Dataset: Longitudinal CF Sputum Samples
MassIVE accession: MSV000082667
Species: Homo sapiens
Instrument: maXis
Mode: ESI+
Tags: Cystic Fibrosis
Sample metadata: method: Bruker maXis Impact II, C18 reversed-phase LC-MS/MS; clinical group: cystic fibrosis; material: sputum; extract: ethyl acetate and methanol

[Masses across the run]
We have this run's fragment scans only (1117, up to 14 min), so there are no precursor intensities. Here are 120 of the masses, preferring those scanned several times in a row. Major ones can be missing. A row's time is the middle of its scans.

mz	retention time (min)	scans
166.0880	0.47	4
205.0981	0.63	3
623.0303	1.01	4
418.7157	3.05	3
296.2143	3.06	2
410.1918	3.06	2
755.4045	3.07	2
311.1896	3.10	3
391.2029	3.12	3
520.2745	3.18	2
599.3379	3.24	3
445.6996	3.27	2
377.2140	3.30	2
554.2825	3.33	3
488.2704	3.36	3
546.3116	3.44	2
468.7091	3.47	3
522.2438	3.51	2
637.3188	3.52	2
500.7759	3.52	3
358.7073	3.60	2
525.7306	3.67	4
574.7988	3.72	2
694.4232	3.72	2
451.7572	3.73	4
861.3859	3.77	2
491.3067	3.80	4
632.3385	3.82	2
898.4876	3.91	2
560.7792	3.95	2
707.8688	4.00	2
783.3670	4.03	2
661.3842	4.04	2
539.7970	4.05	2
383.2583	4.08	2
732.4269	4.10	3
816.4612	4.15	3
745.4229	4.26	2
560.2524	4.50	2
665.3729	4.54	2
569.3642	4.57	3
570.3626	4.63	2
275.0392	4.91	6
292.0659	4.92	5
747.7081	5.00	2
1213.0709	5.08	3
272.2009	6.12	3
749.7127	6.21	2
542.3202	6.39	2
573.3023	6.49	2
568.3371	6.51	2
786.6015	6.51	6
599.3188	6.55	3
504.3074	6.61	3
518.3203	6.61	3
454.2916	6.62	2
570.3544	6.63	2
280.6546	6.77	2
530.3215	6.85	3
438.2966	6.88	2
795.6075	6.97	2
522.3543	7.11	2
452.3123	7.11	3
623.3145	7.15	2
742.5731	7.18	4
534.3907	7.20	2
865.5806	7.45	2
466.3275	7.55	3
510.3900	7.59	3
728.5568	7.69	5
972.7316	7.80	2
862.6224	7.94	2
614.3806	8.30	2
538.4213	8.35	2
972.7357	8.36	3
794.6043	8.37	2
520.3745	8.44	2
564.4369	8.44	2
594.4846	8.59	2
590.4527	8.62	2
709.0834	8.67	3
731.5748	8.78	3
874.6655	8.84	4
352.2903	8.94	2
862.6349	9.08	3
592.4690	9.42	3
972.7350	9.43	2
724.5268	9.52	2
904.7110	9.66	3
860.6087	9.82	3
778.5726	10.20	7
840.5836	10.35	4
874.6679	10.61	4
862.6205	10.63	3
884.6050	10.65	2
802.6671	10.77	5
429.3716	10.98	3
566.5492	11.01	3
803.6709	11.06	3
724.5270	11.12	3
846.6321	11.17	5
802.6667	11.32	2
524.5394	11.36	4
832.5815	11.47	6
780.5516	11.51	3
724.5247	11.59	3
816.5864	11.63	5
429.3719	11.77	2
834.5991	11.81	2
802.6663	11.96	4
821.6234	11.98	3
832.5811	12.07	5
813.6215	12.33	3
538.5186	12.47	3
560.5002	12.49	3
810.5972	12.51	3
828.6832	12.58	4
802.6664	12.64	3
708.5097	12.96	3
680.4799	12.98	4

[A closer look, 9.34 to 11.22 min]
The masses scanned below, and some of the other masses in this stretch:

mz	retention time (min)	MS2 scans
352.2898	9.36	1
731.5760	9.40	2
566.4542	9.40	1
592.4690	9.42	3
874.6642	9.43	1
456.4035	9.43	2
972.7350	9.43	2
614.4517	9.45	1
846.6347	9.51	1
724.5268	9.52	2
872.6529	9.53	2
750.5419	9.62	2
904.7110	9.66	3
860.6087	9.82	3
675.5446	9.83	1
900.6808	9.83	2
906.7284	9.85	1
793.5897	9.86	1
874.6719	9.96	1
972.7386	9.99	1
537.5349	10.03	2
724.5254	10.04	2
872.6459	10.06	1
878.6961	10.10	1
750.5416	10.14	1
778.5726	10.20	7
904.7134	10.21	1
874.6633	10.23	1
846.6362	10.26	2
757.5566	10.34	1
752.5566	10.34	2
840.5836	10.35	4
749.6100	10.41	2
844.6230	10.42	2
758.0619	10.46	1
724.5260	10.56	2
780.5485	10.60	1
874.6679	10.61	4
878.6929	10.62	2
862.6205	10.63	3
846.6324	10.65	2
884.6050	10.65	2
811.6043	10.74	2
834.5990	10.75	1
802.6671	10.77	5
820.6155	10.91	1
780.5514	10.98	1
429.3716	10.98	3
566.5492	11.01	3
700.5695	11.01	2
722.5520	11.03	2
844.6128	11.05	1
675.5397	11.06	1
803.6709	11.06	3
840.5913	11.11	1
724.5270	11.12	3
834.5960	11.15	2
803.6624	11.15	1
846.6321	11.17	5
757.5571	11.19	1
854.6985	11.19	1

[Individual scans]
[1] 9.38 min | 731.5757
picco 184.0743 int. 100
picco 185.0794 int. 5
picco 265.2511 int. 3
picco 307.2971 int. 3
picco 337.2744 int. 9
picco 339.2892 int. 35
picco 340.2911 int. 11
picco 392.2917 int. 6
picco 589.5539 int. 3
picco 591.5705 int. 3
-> Ion formula C41H81NO7P+; adduct and structure open. What was isolated is the M+1 isotope of that ion.

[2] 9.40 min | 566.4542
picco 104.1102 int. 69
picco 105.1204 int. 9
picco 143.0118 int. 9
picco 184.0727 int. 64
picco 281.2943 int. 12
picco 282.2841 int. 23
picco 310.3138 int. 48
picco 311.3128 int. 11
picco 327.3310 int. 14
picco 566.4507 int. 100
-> Ion formula C30H65NO6P+; adduct and structure open. A better scan would help confirm this. Some main peaks are unassigned, so the spectrum may be mixed.

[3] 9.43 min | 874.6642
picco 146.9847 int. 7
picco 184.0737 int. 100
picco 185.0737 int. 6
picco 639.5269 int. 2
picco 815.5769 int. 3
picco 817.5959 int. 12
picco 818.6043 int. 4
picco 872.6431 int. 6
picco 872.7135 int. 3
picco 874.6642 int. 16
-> Tentatively the lipid PC O-44:7 (C52H92NO7P, [M+H]+). A better scan would help confirm this.

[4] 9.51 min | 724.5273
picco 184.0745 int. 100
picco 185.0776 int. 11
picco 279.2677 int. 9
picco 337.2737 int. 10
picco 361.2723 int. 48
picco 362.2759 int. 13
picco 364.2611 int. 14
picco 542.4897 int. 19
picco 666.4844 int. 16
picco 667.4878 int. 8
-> Peaks explained: 542.4897 C36H64NO2+, 361.2723 C23H37O3+. Ion formula C41H75NO7P+; adduct and structure open.

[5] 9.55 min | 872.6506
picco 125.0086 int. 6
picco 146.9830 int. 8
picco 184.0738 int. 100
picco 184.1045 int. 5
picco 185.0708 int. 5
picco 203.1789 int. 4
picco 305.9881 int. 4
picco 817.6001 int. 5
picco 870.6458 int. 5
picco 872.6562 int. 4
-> Fragments: 184.0738 C5H15NO4P+, 146.9830 C4H4O4P+. Tentatively the lipid PC O-44:8 (C52H90NO7P, [M+H]+).

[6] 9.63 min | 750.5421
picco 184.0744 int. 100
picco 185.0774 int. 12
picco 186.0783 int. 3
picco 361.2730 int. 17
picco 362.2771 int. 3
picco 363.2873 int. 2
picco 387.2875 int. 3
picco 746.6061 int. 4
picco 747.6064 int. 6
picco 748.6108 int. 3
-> Ion formula C43H77NO7P+; adduct and structure open.

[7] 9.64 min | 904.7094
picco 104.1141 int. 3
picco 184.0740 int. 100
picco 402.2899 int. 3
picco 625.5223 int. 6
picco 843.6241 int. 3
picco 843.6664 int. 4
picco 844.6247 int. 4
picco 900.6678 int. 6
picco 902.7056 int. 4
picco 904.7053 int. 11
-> Tentative composition C54H99NO7P+. A better scan would help confirm this.

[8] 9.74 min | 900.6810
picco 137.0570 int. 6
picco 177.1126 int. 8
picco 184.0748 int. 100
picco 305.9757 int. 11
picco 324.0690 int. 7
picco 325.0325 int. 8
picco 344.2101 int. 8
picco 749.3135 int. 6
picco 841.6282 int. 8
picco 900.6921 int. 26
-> Tentatively the lipid PC O-46:8 (C54H94NO7P, [M+H]+).

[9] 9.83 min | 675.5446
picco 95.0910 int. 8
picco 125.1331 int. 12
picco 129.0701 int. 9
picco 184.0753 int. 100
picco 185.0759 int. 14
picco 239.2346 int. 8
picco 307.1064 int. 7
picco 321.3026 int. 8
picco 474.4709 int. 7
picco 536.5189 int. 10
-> Likely formula C37H75N2O6P ([M+H]+, ion C37H76N2O6P+). A better scan would help confirm this.

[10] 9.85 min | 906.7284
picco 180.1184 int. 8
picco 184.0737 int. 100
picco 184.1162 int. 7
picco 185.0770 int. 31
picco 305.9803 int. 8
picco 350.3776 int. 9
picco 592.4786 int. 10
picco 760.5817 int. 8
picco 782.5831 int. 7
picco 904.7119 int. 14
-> Fragments: 350.3776 C24H48N+, 184.0737 C5H15NO4P+. Likely formula C54H100NO7P ([M+H]+, ion C54H101NO7P+).

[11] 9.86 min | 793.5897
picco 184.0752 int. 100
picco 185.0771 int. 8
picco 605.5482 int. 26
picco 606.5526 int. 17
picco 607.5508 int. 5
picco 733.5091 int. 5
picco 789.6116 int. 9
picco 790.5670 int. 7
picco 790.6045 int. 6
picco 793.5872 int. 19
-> Tentatively the lipid PC O-38:6 (C46H82NO7P, [M+H]+). What was isolated is the M+1 isotope of that ion.

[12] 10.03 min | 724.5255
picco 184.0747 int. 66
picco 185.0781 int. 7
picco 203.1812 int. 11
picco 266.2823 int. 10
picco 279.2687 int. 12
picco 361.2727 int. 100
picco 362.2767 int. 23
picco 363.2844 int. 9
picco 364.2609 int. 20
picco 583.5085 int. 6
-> Assigned product ions: 361.2727 C23H37O3+, 279.2687 C19H35O+, 184.0747 C12H10NO+. Ion formula C41H75NO7P+; adduct and structure open.

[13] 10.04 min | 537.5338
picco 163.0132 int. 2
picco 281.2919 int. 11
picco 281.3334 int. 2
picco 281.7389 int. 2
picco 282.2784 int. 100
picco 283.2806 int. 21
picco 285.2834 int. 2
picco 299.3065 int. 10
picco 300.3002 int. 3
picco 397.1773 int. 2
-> Tentatively N-[2-(hexadecanoylamino)ethyl]hexadecanamide, CCCCCCCCCCCCCCCC(=O)NCCNC(=O)CCCCCCCCCCCCCCC or a related isomer (C34H68N2O2, [M+H]+). A better scan would help confirm this.

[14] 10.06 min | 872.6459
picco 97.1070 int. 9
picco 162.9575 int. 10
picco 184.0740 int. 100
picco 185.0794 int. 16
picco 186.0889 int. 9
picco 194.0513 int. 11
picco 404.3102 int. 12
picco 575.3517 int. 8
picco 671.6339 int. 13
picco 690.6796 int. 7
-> Tentative composition C50H92NNaO7P+. This ion alone may not settle the call.

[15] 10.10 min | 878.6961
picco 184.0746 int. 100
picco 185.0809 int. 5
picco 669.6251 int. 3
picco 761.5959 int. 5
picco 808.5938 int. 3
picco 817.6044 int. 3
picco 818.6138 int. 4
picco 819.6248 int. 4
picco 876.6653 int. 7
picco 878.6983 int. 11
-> Likely formula C52H96NO7P ([M+H]+, ion C52H97NO7P+).

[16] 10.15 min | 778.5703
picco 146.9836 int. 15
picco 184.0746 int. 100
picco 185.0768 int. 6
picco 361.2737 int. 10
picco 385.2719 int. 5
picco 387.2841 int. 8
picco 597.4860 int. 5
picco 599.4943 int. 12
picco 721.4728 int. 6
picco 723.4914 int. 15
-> Fragments: 361.2737 C23H37O3+, 184.0746 C12H10NO+, 146.9836 C4H4O4P+. Likely formula C45H80NO7P ([M+H]+, ion C45H81NO7P+).

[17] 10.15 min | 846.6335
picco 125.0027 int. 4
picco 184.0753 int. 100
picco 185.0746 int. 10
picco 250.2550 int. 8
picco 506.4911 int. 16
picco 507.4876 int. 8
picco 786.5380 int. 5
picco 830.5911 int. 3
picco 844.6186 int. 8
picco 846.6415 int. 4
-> Peaks explained: 506.4911 C33H64NO2+, 184.0753 C12H10NO+. Likely formula C50H88NO7P ([M+H]+, ion C50H89NO7P+). Likely class: Glycerophospholipids.

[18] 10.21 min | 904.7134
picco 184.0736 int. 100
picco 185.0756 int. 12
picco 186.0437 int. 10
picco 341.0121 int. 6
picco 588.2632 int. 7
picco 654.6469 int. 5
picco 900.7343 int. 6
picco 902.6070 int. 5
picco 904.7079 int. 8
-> Probably PC O-46:6, C54H98NO7P, as [M+H]+.

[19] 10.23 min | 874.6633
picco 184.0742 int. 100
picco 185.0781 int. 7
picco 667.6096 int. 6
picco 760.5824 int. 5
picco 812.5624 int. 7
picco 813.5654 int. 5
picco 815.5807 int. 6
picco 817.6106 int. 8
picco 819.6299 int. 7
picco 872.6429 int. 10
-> Level 3: PC O-44:7 | C52H92NO7P | [M+H]+.

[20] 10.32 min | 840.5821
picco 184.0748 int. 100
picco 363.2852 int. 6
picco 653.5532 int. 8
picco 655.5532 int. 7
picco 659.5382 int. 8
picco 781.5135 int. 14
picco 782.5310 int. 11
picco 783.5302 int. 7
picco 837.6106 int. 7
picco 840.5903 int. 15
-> Tentative composition C48H84NNaO7P+. This ion alone may not settle the call.

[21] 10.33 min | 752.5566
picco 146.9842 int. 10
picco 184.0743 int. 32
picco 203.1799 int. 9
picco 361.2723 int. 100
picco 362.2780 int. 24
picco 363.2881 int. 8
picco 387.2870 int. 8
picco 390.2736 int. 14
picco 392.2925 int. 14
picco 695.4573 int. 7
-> Assigned ions: 390.2736 C20H41NO4P+, 361.2723 C23H37O3+, 146.9842 C4H4O4P+. Ion formula C43H79NO7P+; adduct and structure open. Likely class: Glycerophospholipids.

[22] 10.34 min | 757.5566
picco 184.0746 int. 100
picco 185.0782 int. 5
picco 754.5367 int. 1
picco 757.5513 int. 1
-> Probably PC 34:3, C42H78NO8P, as [M+H]+. What was isolated is the M+1 isotope of that ion.

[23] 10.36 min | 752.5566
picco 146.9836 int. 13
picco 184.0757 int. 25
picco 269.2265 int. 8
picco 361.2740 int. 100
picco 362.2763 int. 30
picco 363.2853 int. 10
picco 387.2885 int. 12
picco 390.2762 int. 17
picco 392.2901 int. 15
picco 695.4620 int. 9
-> Ion formula C43H79NO7P+; adduct and structure open. Likely class: Glycerophospholipids.

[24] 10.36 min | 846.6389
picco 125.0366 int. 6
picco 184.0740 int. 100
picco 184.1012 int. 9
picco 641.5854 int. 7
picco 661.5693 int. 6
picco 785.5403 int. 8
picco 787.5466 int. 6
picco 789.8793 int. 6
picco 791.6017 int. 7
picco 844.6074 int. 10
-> Fragment formulas: 641.5854 C43H77O3+, 125.0366 C3H10O3P+. Level 3: PC O-42:7 | C50H88NO7P | [M+H]+. Only the total of carbons and double bonds is known.

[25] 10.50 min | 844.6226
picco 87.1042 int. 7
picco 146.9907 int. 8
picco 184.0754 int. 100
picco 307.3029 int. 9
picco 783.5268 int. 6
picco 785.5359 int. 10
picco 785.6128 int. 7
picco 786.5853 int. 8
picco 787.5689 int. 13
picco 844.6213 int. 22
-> Tentatively the lipid PC O-42:8 (C50H86NO7P, [M+H]+). A better scan would help confirm this.

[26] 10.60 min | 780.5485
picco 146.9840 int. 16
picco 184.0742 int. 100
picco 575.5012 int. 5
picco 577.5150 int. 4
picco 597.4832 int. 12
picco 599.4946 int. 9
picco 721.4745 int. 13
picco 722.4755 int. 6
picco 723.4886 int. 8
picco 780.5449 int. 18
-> Precursor loses C3H9N to 721.4745. Peaks explained: 723.4886 C39H73NaO8P+, 721.4745 C39H71NaO8P+, 146.9840 C4H4O4P+. Tentative composition C42H80NNaO8P+. Likely class: Glycerophospholipids.

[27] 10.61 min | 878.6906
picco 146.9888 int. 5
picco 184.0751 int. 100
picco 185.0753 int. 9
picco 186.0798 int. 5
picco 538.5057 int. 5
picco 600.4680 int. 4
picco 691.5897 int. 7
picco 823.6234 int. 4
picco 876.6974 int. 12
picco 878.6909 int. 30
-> Probably PC O-44:6, C52H94NO7P, as [M+H]+. What was isolated is the M+2 isotope of that ion.

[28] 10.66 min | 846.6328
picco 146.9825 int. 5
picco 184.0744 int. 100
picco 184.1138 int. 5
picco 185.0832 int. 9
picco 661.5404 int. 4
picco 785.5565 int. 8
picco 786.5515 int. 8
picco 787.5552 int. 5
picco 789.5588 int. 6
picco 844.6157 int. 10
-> Tentatively the lipid PC O-42:7 (C50H88NO7P, [M+H]+).

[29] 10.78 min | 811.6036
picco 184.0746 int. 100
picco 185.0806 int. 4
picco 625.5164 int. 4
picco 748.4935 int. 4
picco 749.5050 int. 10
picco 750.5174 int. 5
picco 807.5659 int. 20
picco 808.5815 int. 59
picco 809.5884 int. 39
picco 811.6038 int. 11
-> Ion formula C46H85NO8P+; adduct and structure open. What was isolated is the M+1 isotope of that ion.

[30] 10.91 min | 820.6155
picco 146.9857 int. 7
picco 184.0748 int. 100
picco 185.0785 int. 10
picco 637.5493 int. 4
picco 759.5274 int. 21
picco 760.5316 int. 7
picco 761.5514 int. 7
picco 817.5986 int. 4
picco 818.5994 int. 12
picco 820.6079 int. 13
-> Probably PC O-40:6, C48H86NO7P, as [M+H]+. A better scan would help confirm this.

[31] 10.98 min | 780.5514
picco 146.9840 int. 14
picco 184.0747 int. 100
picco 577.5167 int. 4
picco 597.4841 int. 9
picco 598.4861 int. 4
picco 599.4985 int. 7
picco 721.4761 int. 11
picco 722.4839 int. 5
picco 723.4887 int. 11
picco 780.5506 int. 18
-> Precursor loses C3H9N to 721.4761. Assigned ions: 723.4887 C39H73NaO8P+, 721.4761 C39H71NaO8P+, 184.0747 C12H10NO+, 146.9840 C4H4O4P+. Tentative composition C42H80NNaO8P+. Likely class: Glycerophospholipids.

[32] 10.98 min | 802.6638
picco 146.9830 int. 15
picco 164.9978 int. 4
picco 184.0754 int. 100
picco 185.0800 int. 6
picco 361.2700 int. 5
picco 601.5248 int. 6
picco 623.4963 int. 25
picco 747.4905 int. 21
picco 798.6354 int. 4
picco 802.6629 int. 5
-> Tentatively the lipid PC O-38:1 (C46H92NO7P, [M+H]+). A better scan would help confirm this.

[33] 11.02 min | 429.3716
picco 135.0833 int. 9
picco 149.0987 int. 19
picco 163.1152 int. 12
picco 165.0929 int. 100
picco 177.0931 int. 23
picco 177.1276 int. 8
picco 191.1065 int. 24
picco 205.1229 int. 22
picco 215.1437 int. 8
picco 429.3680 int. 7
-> Ion formula C29H49O2+; adduct and structure open. A better scan would help confirm this. Some main peaks are unassigned, so the spectrum may be mixed.

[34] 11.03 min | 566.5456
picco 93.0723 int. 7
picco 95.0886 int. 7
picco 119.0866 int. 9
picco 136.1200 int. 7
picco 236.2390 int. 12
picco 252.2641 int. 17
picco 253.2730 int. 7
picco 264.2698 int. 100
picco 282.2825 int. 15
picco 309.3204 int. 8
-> Tentative composition C36H72NO3+. A better scan would help confirm this.

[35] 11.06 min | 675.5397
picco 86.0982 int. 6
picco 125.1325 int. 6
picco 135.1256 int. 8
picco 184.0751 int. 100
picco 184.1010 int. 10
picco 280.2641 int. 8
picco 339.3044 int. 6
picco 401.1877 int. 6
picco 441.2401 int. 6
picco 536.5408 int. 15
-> Probably SM 32:1;O2, C37H75N2O6P, as [M+H]+.

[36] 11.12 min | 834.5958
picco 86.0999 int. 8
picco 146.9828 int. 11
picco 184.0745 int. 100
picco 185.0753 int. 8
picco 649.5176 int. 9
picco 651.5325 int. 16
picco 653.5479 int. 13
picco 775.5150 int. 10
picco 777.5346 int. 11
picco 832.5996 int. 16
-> Likely formula C48H84NO8P ([M+H]+, ion C48H85NO8P+).

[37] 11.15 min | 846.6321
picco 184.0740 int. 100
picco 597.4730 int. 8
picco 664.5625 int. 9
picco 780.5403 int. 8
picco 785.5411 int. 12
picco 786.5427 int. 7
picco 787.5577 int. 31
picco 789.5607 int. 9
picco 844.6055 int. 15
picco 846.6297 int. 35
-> Precursor loses C3H9N to 787.5577. Tentative composition C50H89NO7P+. A better scan would help confirm this.

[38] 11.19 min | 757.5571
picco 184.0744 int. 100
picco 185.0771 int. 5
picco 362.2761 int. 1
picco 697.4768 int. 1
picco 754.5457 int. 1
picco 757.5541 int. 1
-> Tentatively the lipid PC 34:3 (C42H78NO8P, [M+H]+). What was isolated is the M+1 isotope of that ion.

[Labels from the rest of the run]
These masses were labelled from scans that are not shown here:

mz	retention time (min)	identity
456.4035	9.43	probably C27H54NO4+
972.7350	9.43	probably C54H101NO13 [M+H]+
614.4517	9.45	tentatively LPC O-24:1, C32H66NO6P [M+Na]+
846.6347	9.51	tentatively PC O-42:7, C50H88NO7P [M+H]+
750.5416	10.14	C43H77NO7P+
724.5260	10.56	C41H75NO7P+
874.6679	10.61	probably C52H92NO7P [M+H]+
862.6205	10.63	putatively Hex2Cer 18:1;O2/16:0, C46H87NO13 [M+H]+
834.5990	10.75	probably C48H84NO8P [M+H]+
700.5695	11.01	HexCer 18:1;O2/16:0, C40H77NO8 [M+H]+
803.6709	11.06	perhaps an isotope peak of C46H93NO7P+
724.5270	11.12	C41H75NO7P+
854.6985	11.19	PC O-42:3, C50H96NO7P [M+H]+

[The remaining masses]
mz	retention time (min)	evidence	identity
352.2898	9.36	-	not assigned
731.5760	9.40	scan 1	perhaps an isotope peak of C41H81NO7P+
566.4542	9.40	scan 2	probably C30H65NO6P+ (the spectrum may be mixed)
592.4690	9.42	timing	probably [M+H]+ of the molecule that gives 614.4517 (tentatively LPC O-24:1)
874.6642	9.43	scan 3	tentatively PC O-44:7, C52H92NO7P [M+H]+
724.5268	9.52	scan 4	C41H75NO7P+
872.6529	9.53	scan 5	tentatively PC O-44:8, C52H90NO7P [M+H]+
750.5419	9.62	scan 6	C43H77NO7P+
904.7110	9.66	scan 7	tentatively C54H99NO7P+
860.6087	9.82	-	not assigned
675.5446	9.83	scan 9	probably C37H75N2O6P [M+H]+
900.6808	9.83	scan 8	tentatively PC O-46:8, C54H94NO7P [M+H]+
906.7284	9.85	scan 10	probably C54H100NO7P [M+H]+
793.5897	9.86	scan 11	perhaps an isotope peak of C46H83NO7P+
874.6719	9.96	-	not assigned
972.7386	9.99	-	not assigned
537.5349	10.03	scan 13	tentatively N-[2-(hexadecanoylamino)ethyl]hexadecanamide or an isomer, C34H68N2O2 [M+H]+, usually a lab contaminant
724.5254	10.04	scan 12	C41H75NO7P+
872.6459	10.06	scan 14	tentatively C50H92NNaO7P+
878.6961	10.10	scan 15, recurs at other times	probably C52H96NO7P [M+H]+ (perhaps background, or a peak's tail)
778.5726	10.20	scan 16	probably C45H80NO7P [M+H]+
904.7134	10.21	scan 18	likely PC O-46:6, C54H98NO7P [M+H]+
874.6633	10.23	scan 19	PC O-44:7, C52H92NO7P [M+H]+
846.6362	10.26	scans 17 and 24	PC O-42:7, C50H88NO7P [M+H]+
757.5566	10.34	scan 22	perhaps an isotope peak of C42H79NO8P+
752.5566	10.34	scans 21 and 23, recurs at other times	C43H79NO7P+ (perhaps background, or a peak's tail)
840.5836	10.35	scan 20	tentatively C48H84NNaO7P+
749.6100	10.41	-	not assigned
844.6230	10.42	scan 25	tentatively PC O-42:8, C50H86NO7P [M+H]+
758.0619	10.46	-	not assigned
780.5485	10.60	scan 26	tentatively C42H80NNaO8P+
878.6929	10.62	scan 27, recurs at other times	perhaps an isotope peak of C52H95NO7P+ (perhaps background, or a peak's tail)
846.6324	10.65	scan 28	tentatively PC O-42:7, C50H88NO7P [M+H]+
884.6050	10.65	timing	probably [M+Na]+ of the molecule that gives 862.6205 (putatively Hex2Cer 18:1;O2/16:0)
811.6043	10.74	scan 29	perhaps an isotope peak of C46H85NO8P+
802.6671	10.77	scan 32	tentatively PC O-38:1, C46H92NO7P [M+H]+
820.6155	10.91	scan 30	likely PC O-40:6, C48H86NO7P [M+H]+
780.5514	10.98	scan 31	tentatively C42H80NNaO8P+
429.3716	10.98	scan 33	probably C29H49O2+ (the spectrum may be mixed)
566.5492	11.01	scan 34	tentatively C36H72NO3+
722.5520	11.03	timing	probably [M+Na]+ of the molecule that gives 700.5695 (HexCer 18:1;O2/16:0)
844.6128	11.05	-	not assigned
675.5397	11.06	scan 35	likely SM 32:1;O2, C37H75N2O6P [M+H]+
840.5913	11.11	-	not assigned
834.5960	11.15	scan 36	probably C48H84NO8P [M+H]+
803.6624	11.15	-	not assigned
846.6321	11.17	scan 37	tentatively C50H89NO7P+
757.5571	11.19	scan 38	perhaps an isotope peak of C42H79NO8P+

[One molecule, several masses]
- At 9.45 min, 2 masses probably come from one molecule, tentatively LPC O-24:1 (C32H66NO6P): 614.4517 [M+Na]+ and 592.4690 [M+H]+.
- At 10.63 min, 2 masses probably come from one molecule, putatively Hex2Cer 18:1;O2/16:0 (C46H87NO13): 862.6205 [M+H]+ and 884.6050 [M+Na]+.
- At 11.01 min, 2 masses probably come from one molecule, HexCer 18:1;O2/16:0 (C40H77NO8): 700.5695 [M+H]+ and 722.5520 [M+Na]+.